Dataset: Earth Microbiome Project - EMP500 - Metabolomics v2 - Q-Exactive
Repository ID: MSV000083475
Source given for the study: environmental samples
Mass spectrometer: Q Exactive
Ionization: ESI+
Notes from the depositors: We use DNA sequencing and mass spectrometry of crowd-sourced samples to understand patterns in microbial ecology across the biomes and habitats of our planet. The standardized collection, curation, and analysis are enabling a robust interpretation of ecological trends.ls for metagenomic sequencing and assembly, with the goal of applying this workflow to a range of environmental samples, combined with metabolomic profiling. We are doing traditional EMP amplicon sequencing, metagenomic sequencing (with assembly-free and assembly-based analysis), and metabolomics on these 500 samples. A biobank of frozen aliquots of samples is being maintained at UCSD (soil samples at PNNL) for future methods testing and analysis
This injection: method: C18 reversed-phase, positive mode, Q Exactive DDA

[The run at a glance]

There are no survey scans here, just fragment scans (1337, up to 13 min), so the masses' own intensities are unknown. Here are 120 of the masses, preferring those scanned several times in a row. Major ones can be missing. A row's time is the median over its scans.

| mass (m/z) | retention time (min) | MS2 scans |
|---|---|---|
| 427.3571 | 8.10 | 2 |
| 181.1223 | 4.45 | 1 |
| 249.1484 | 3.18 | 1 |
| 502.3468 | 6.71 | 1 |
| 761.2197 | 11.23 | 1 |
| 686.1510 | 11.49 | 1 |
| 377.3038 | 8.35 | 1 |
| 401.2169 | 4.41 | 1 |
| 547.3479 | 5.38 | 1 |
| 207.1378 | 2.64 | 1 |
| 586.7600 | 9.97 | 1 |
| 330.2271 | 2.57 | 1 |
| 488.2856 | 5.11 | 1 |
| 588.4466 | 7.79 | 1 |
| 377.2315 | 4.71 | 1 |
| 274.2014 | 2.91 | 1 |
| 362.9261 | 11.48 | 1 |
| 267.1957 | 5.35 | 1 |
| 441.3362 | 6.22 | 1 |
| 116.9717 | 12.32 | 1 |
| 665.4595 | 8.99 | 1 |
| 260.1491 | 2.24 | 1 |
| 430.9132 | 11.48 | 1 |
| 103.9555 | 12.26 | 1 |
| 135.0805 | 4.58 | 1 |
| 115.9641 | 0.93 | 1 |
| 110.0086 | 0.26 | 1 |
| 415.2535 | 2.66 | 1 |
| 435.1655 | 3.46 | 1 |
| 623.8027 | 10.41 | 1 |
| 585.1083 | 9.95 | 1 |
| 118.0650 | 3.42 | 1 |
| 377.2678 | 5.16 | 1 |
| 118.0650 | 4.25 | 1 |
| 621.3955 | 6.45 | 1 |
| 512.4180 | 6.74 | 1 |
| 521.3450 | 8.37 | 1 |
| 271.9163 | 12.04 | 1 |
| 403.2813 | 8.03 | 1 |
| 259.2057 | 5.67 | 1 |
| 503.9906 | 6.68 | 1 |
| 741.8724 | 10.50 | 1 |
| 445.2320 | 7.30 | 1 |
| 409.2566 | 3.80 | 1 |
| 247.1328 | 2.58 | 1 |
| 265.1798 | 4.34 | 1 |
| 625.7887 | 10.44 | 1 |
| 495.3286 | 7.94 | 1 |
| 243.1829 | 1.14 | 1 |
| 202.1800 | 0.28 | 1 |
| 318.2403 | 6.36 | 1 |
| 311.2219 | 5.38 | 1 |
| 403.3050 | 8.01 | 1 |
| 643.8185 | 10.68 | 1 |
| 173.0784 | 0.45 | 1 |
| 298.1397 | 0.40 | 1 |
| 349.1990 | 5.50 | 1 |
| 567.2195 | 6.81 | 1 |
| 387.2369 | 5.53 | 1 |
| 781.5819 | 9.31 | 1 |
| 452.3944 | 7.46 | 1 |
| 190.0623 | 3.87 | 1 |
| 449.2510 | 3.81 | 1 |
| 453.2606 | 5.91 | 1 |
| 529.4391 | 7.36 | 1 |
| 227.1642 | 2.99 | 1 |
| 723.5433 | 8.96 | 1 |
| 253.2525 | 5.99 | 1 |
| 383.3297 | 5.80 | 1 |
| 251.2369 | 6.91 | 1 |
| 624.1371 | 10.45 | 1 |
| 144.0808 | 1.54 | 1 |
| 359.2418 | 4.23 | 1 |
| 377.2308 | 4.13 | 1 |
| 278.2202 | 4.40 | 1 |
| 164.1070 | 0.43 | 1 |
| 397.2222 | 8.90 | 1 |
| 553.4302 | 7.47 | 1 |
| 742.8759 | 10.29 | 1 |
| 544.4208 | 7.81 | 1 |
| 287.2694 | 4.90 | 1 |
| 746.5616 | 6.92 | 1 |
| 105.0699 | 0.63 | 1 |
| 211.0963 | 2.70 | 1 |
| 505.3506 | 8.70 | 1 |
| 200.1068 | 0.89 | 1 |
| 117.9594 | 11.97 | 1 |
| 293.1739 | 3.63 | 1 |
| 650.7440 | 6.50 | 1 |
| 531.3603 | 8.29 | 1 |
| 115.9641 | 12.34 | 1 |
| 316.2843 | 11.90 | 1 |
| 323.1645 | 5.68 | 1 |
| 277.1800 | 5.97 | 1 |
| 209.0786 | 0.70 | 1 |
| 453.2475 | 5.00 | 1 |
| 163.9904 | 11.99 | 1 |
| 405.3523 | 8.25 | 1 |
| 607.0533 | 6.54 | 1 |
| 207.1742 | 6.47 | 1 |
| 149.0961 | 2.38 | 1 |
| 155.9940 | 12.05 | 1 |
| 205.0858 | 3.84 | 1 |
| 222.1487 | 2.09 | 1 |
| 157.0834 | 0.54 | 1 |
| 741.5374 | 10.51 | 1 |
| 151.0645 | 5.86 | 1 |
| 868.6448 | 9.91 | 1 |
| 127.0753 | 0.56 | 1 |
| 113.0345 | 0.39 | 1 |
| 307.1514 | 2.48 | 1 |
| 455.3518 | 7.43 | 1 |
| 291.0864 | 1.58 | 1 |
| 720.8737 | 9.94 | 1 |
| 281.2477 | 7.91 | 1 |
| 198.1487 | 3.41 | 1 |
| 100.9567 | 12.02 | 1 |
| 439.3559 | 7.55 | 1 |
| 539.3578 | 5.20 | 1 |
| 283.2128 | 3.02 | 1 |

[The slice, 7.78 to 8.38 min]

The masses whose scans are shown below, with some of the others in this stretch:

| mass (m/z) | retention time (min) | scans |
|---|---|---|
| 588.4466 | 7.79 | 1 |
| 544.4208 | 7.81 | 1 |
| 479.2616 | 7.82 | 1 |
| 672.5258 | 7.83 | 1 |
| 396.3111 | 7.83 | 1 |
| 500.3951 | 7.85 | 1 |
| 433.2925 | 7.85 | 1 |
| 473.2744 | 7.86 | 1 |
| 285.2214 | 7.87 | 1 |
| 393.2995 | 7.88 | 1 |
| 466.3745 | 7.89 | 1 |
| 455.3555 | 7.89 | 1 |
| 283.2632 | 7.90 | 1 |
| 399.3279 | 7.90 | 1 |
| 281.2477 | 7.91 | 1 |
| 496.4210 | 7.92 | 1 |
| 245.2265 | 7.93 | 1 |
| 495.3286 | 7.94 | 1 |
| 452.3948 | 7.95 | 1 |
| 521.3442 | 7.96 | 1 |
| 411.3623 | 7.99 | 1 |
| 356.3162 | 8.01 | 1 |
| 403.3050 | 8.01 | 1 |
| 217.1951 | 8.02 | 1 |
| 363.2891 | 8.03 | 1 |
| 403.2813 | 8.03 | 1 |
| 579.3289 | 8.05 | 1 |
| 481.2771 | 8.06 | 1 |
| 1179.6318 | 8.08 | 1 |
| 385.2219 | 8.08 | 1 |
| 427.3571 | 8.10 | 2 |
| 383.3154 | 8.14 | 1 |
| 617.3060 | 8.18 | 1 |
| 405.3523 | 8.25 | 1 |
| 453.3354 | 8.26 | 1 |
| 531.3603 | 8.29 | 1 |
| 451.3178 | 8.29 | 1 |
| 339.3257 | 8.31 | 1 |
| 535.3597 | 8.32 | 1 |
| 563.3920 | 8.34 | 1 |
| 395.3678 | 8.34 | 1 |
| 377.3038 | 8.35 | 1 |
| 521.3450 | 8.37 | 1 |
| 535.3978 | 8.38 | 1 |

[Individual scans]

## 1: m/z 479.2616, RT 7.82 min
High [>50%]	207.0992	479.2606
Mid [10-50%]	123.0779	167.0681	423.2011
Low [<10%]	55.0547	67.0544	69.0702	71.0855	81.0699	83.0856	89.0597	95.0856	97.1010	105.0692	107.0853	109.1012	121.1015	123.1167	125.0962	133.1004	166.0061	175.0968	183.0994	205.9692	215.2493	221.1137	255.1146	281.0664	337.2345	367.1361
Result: Tentatively CC(C)(C)OC(=O)CCOCCOCCOCCOCCOCCOCc1ccccc1 (C24H40O8, [M+Na]+). A better scan would help confirm this.
Peak assignments: 479.2606: precursor; 337.2345: C18H34NaO4+; 207.0992: C10H16NaO3+; 183.0994: C8H16NaO3+; 175.0968: C8H15O4+; 167.0681: C7H12NaO3+; 125.0962: C8H13O+; 123.0779: C6H12NaO+; 121.1015: C9H13+; 109.1012: C8H13+; 107.0853: C8H11+; 97.1010: C7H13+; 95.0856: C7H11+; 89.0597: C4H9O2+; 83.0856: C6H11+; 81.0699: C6H9+; 69.0702: C5H9+; 67.0544: C5H7+; 55.0547: C4H7+
Chance of each structure for C24H40O8 [M+Na]+: CC(C)(C)OC(=O)CCOCCOCCOCCOCCOCCOCc1ccccc1: 0.53; other: 0.47

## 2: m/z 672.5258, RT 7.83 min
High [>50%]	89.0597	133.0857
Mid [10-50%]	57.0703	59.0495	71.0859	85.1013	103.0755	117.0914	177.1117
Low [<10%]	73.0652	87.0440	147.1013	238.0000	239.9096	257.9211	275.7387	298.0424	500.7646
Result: [M+NH4]+ of C34H70O11; a weak lead is CCCCCCCCCCCCCCOCCOCCOCCOCCOCCOCCOCCOCCOCCOCCO or something close to it. Likely class: Organooxygen compounds.
Peak assignments: 177.1117: C8H17O4+; 147.1013: C7H15O3+; 133.0857: C6H13O3+; 117.0914: C6H13O2+; 103.0755: C5H11O2+; 89.0597: C4H9O2+; 87.0440: C4H7O2+; 85.1013: C6H13+; 73.0652: C4H9O+; 71.0859: C5H11+; 59.0495: C3H7O+; 57.0703: C4H9+

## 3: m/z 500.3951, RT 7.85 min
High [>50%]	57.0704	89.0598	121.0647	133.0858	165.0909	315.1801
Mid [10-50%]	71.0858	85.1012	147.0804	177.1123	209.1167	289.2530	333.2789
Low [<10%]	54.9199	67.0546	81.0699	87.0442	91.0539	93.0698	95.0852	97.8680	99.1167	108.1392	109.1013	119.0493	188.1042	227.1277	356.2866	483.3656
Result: [M+NH4]+ of C28H50O6; a weak lead is CCCCCCCCCCCCc1ccc(OCCOCCOCCOCCOCCO)cc1 or something close to it.
Peak assignments: 315.1801: C16H27O6+; 227.1277: C12H19O4+; 209.1167: C12H17O3+; 165.0909: C10H13O2+; 147.0804: C10H11O+; 121.0647: C8H9O+; 99.1167: C7H15+; 95.0852: C7H11+; 93.0698: C7H9+; 87.0442: C4H7O2+; 85.1012: C6H13+; 71.0858: C5H11+; 67.0546: C5H7+; 57.0704: C4H9+
Chance of each structure for C28H50O6 [M+NH4]+: CCCCCCCCCCCCc1ccc(OCCOCCOCCOCCOCCO)cc1: 0.17; CCCCCCCCCC(C)(C)c1ccc(OCCOCCOCCOCCOCCO)cc1 (in silico): 0.05; other: 0.78

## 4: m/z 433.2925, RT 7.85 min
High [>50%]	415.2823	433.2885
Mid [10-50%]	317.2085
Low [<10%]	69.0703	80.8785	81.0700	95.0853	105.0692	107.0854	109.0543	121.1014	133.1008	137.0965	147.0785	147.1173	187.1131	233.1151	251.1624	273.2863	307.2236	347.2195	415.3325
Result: Precursor loses H2O to 415.2823. Formula candidates: C24H42NaO5+ 0.65. Top candidate: [M+Na]+ of C24H42O5. Under C24H42NaO5+: fragments: 415.2823 C24H40NaO4+, 347.2195 C19H32NaO4+, 317.2085 C18H30NaO3+, 307.2236 C17H32NaO3+, 251.1624 C13H24NaO3+, 233.1151 C12H18NaO3+, 147.1173 C11H15+, 147.0785 C8H12NaO+, 137.0965 C9H13O+, 133.1008 C10H13+, 121.1014 C9H13+, 107.0854 C8H11+, 105.0692 C8H9+, 95.0853 C7H11+, 81.0700 C6H9+, 69.0703 C5H9+. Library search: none.

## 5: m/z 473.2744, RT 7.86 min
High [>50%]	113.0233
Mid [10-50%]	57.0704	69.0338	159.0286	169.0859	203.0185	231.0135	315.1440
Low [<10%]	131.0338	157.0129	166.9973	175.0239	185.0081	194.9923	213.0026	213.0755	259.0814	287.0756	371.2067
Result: Ion C24H41O9+, likely [M+H]+ of C24H40O9; structure open. Likely class: Carboxylic acids and derivatives.
Peak assignments: 315.1440: C15H23O7+; 287.0756: C12H15O8+; 259.0814: C11H15O7+; 231.0135: C8H7O8+; 203.0185: C7H7O7+; 185.0081: C7H5O6+; 169.0859: C9H13O3+; 159.0286: C6H7O5+; 157.0129: C6H5O5+; 113.0233: C5H5O3+; 69.0338: C4H5O+; 57.0704: C4H9+
Chance of each structure for C24H40O9 [M+H]+: tetrabutyl oxolane-2,3,4,5-tetracarboxylate, CCCCOC(=O)C1OC(C(=O)OCCCC)C(C(=O)OCCCC)C1C(=O)OCCCC: 0.15; tetrakis(2-methylpropyl) oxolane-2,3,4,5-tetracarboxylate, CC(C)COC(=O)C1OC(C(=O)OCC(C)C)C(C(=O)OCC(C)C)C1C(=O)OCC(C)C: 0.13; other: 0.72

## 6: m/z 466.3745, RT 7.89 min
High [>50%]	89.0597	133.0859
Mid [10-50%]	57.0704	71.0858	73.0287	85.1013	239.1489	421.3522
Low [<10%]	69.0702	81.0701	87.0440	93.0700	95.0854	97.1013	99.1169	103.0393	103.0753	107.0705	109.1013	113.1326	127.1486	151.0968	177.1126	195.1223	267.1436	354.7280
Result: Ion C24H52NO7+, likely [M+NH4]+ of C24H48O7; structure open. Likely class: Carboxylic acids and derivatives. A better scan would help confirm this.
Peak assignments: 421.3522: C23H49O6+ (loss of CH3NO); 239.1489: C10H23O6+; 151.0968: C6H15O4+; 95.0854: C7H11+; 85.1013: C6H13+; 73.0287: C3H5O2+; 71.0858: C5H11+; 57.0704: C4H9+
Chance of each structure for C24H48O7 [M+NH4]+: CCCCCCCCCCCCCC(=O)OCCOCCOCCOCCOCCO: 0.06; CCCCCCCCCCCCCOCCOCCOCCOCCOCCOC=O (in silico): 0.05; CCCCCCCCCCCCOCCOCCOCCOCCOCCOC(C)=O: 0.03; other: 0.86

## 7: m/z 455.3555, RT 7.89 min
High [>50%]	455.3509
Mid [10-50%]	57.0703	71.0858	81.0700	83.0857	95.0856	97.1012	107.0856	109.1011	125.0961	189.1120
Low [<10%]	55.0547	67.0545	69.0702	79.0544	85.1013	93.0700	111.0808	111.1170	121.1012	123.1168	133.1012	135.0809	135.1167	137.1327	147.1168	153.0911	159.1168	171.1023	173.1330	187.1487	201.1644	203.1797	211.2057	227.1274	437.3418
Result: Small ions: 173.1330 C13H17+, 159.1168 C12H15+, 153.0911 C9H13O2+, 147.1168 C11H15+, 137.1327 C10H17+, 135.1167 C10H15+, 135.0809 C9H11O+, 133.1012 C10H13+, 125.0961 C8H13O+, 123.1168 C9H15+, 121.1012 C9H13+, 111.1170 C8H15+, 111.0808 C7H11O+, 109.1011 C8H13+, 107.0856 C8H11+, 97.1012 C7H13+, 95.0856 C7H11+, 93.0700 C7H9+, 85.1013 C6H13+, 83.0857 C6H11+, 81.0700 C6H9+, 79.0544 C6H7+, 71.0858 C5H11+, 69.0702 C5H9+, 67.0545 C5H7+, 57.0703 C4H9+, 55.0547 C4H7+. Formula: undetermined. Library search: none.

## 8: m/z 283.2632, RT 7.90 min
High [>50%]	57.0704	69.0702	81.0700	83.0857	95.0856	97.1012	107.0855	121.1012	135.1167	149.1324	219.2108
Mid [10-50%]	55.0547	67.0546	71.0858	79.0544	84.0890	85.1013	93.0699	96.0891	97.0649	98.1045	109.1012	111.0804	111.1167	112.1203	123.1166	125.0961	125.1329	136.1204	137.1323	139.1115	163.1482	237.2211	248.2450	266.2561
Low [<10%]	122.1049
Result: The ion is C18H35O2+.
Peak assignments: 237.2211: C16H29O+ (loss of C2H6O); 219.2108: C16H27+; 149.1324: C11H17+; 139.1115: C9H15O+; 137.1323: C10H17+; 135.1167: C10H15+; 125.1329: C9H17+; 125.0961: C8H13O+; 123.1166: C9H15+; 121.1012: C9H13+; 111.1167: C8H15+; 111.0804: C7H11O+; 109.1012: C8H13+; 107.0855: C8H11+; 97.1012: C7H13+; 97.0649: C6H9O+; 95.0856: C7H11+; 93.0699: C7H9+; 85.1013: C6H13+; 83.0857: C6H11+; 81.0700: C6H9+; 79.0544: C6H7+; 71.0858: C5H11+; 69.0702: C5H9+; 67.0546: C5H7+; 57.0704: C4H9+; 55.0547: C4H7+

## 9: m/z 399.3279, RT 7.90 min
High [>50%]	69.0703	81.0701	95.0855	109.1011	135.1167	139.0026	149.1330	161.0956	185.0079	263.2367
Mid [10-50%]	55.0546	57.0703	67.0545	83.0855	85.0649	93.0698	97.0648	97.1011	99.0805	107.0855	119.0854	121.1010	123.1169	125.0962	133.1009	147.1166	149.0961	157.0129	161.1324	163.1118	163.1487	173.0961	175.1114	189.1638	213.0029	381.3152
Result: Small ions: 163.1487 C12H19+, 163.1118 C11H15O+, 161.1324 C12H17+, 161.0956 C11H13O+, 157.0129 C6H5O5+, 149.0961 C10H13O+, 147.1166 C11H15+, 135.1167 C10H15+, 133.1009 C10H13+, 125.0962 C8H13O+, 123.1169 C9H15+, 121.1010 C9H13+, 119.0854 C9H11+, 109.1011 C8H13+, 107.0855 C8H11+, 99.0805 C6H11O+, 97.1011 C7H13+, 97.0648 C6H9O+, 95.0855 C7H11+, 93.0698 C7H9+, 85.0649 C5H9O+, 83.0855 C6H11+, 81.0701 C6H9+, 69.0703 C5H9+, 67.0545 C5H7+, 57.0703 C4H9+, 55.0546 C4H7+. Formula: undetermined. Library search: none.

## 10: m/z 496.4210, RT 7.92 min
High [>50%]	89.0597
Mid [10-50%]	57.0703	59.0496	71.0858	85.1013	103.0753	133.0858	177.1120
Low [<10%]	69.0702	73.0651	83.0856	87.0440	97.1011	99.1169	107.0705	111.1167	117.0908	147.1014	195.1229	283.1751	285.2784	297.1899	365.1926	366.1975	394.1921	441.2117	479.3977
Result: [M+NH4]+ of C26H54O7; a weak lead is 3,6,9,12,15,18-Hexaoxadotriacontan-1-ol, CCCCCCCCCCCCCCOCCOCCOCCOCCOCCOCCO or something close to it. Likely class: Organooxygen compounds.
Peak assignments: 297.1899: C13H29O7+; 283.1751: C12H27O7+; 147.1014: C7H15O3+; 103.0753: C5H11O2+; 97.1011: C7H13+; 85.1013: C6H13+; 83.0856: C6H11+; 73.0651: C4H9O+; 71.0858: C5H11+; 59.0496: C3H7O+; 57.0703: C4H9+

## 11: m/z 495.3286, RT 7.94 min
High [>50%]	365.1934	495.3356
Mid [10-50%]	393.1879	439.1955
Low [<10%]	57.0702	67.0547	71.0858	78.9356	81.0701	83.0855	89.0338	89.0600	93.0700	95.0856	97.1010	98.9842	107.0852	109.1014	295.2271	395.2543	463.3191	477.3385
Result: Small ions: 109.1014 C8H13+, 107.0852 C8H11+, 97.1010 C7H13+, 95.0856 C7H11+, 93.0700 C7H9+, 89.0600 C4H9O2+, 83.0855 C6H11+, 81.0701 C6H9+, 71.0858 C5H11+, 67.0547 C5H7+, 57.0702 C4H9+. Formula: undetermined. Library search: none.

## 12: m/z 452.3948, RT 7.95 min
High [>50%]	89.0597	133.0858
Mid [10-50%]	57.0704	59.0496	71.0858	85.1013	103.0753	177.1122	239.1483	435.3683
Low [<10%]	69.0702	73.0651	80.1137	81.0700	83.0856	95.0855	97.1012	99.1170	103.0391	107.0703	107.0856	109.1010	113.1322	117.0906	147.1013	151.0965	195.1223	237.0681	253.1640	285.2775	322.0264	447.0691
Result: [M+NH4]+ of C24H50O6; a weak lead is CCCCCCCCCCCCCCOCCOCCOCCOCCOCCO or something close to it.
Peak assignments: 435.3683: C24H51O6+ (loss of NH3); 253.1640: C11H25O6+; 239.1483: C10H23O6+; 147.1013: C7H15O3+; 107.0703: C4H11O3+; 103.0753: C5H11O2+; 99.1170: C7H15+; 97.1012: C7H13+; 85.1013: C6H13+; 83.0856: C6H11+; 73.0651: C4H9O+; 71.0858: C5H11+; 69.0702: C5H9+; 59.0496: C3H7O+; 57.0704: C4H9+

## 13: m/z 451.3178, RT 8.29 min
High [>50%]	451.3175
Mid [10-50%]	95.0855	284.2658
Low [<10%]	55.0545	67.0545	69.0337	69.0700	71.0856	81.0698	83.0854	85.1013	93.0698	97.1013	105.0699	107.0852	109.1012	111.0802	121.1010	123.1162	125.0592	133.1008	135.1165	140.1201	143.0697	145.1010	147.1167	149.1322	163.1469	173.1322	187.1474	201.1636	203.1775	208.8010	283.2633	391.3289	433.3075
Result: Ion C28H44NaO3+, likely [M+Na]+ of C28H44O3; structure open. Another ion of the same compound would help confirm this.
Peak assignments: 451.3175: precursor; 433.3075: C28H42NaO2+ (loss of H2O); 283.2633: C18H35O2+; 201.1636: C15H21+; 187.1474: C14H19+; 173.1322: C13H17+; 149.1322: C11H17+; 147.1167: C11H15+; 145.1010: C11H13+; 143.0697: C7H11O3+; 135.1165: C10H15+; 133.1008: C10H13+; 125.0592: C7H9O2+; 123.1162: C9H15+; 121.1010: C9H13+; 111.0802: C7H11O+; 109.1012: C8H13+; 107.0852: C8H11+; 105.0699: C8H9+; 97.1013: C7H13+; 95.0855: C7H11+; 93.0698: C7H9+; 85.1013: C6H13+; 83.0854: C6H11+; 81.0698: C6H9+; 71.0856: C5H11+; 69.0700: C5H9+; 69.0337: C4H5O+; 67.0545: C5H7+; 55.0545: C4H7+

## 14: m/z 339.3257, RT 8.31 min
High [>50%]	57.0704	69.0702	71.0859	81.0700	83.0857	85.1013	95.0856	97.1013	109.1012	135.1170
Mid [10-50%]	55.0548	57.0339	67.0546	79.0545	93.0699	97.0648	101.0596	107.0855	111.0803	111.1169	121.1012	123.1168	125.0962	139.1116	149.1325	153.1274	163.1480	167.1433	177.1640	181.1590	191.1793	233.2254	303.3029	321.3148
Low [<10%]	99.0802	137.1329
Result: Ion C22H43O2+, likely [M+H-H2O]+ of C22H44O3; structure open.
Peak assignments: 321.3148: C22H41O+ (loss of H2O); 181.1590: C12H21O+; 177.1640: C13H21+; 167.1433: C11H19O+; 163.1480: C12H19+; 153.1274: C10H17O+; 149.1325: C11H17+; 139.1116: C9H15O+; 137.1329: C10H17+; 135.1170: C10H15+; 125.0962: C8H13O+; 123.1168: C9H15+; 121.1012: C9H13+; 111.1169: C8H15+; 111.0803: C7H11O+; 109.1012: C8H13+; 107.0855: C8H11+; 101.0596: C5H9O2+; 99.0802: C6H11O+; 97.1013: C7H13+; 97.0648: C6H9O+; 95.0856: C7H11+; 93.0699: C7H9+; 85.1013: C6H13+; 83.0857: C6H11+; 81.0700: C6H9+; 79.0545: C6H7+; 71.0859: C5H11+; 69.0702: C5H9+; 67.0546: C5H7+; 57.0704: C4H9+; 57.0339: C3H5O+; 55.0548: C4H7+

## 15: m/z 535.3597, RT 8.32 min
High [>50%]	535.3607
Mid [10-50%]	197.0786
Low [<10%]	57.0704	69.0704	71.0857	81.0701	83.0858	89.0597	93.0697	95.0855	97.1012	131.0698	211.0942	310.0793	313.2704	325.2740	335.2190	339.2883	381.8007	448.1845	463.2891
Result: Best ion formula, uncertain: C29H52NaO7+. A better scan would help confirm this.
Peak assignments: 535.3607: precursor; 339.2883: C21H39O3+; 335.2190: C18H32NaO4+; 325.2740: C20H37O3+; 211.0942: C9H16NaO4+; 197.0786: C8H14NaO4+; 131.0698: C6H11O3+; 97.1012: C7H13+; 95.0855: C7H11+; 93.0697: C7H9+; 83.0858: C6H11+; 81.0701: C6H9+; 71.0857: C5H11+; 69.0704: C5H9+; 57.0704: C4H9+

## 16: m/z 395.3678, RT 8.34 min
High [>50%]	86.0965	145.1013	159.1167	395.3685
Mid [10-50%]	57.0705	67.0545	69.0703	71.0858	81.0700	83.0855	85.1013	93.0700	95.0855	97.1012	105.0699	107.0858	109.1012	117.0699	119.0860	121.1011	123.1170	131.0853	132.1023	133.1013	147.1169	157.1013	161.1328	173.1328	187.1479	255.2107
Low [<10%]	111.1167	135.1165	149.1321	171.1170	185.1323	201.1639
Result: Small ions: 173.1328 C13H17+, 171.1170 C13H15+, 161.1328 C12H17+, 159.1167 C12H15+, 157.1013 C12H13+, 149.1321 C11H17+, 147.1169 C11H15+, 145.1013 C11H13+, 135.1165 C10H15+, 133.1013 C10H13+, 132.1023 C6H14NO2+, 131.0853 C10H11+, 123.1170 C9H15+, 121.1011 C9H13+, 119.0860 C9H11+, 117.0699 C9H9+, 111.1167 C8H15+, 109.1012 C8H13+, 107.0858 C8H11+, 105.0699 C8H9+, 97.1012 C7H13+, 95.0855 C7H11+, 93.0700 C7H9+, 86.0965 C5H12N+, 85.1013 C6H13+, 83.0855 C6H11+, 81.0700 C6H9+, 71.0858 C5H11+, 69.0703 C5H9+, 67.0545 C5H7+. Formula: undetermined. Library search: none.

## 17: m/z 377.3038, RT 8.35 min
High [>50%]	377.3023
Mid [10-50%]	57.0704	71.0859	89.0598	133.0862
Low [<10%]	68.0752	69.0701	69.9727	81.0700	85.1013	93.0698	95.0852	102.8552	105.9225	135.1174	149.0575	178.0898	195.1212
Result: Small ions: 133.0862 C6H13O3+, 95.0852 C7H11+, 93.0698 C7H9+, 89.0598 C4H9O2+, 85.1013 C6H13+, 81.0700 C6H9+, 71.0859 C5H11+, 69.0701 C5H9+, 57.0704 C4H9+. Formula: undetermined. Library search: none.

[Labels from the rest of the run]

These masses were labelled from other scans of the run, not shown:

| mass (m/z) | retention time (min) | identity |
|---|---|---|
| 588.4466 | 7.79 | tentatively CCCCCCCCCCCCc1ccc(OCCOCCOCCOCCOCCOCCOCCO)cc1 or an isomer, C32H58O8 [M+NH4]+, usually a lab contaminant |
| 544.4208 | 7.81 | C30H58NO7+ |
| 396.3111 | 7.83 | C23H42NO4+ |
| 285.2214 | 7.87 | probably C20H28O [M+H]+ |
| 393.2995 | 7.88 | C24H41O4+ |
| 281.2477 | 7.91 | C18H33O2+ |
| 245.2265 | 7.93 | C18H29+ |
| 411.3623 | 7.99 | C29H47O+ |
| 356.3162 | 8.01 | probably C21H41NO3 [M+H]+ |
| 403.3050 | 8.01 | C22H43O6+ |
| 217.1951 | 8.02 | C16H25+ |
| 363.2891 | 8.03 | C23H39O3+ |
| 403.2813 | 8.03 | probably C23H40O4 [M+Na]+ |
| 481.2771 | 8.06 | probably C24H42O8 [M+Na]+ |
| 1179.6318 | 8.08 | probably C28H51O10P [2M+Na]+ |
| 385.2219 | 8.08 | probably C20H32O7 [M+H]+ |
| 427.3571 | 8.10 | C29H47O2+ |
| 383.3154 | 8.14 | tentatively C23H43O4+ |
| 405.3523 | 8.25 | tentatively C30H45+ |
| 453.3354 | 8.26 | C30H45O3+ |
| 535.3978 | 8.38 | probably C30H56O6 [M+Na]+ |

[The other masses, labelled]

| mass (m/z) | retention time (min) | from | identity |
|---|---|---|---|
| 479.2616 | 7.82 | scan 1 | tentatively CC(C)(C)OC(=O)CCOCCOCCOCCOCCOCCOCc1ccccc1, C24H40O8 [M+Na]+, usually a lab contaminant |
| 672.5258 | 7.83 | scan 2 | tentatively CCCCCCCCCCCCCCOCCOCCOCCOCCOCCOCCOCCOCCOCCOCCO or an isomer, C34H70O11 [M+NH4]+, usually a lab contaminant |
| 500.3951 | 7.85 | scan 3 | tentatively CCCCCCCCCCCCc1ccc(OCCOCCOCCOCCOCCO)cc1 or an isomer, C28H50O6 [M+NH4]+, usually a lab contaminant |
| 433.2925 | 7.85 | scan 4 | not assigned |
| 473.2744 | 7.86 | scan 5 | probably C24H40O9 [M+H]+ |
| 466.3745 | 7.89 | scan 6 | probably C24H48O7 [M+NH4]+ |
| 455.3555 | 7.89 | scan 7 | not assigned |
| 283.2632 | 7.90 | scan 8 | C18H35O2+ |
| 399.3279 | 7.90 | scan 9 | not assigned |
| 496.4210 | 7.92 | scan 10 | tentatively 3,6,9,12,15,18-Hexaoxadotriacontan-1-ol or an isomer, C26H54O7 [M+NH4]+, usually a lab contaminant |
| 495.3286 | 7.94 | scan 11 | not assigned |
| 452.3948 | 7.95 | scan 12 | tentatively CCCCCCCCCCCCCCOCCOCCOCCOCCOCCO or an isomer, C24H50O6 [M+NH4]+, usually a lab contaminant |
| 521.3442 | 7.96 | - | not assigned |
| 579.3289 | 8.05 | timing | probably [M+H]+ of the molecule that gives 1179.6318 (C28H51O10P) |
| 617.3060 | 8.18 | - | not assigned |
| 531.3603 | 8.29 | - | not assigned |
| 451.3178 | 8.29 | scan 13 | probably C28H44O3 [M+Na]+ |
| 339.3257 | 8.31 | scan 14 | probably C22H44O3 [M+H-H2O]+ |
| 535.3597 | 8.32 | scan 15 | tentatively C29H52NaO7+ |
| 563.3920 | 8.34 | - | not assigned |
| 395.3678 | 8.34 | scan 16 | not assigned |
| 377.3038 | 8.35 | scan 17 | not assigned |
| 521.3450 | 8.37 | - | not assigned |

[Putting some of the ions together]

- At 8.08 min, 2 masses probably come from one molecule, C28H51O10P: 1179.6318 [2M+Na]+ and 579.3289 [M+H]+.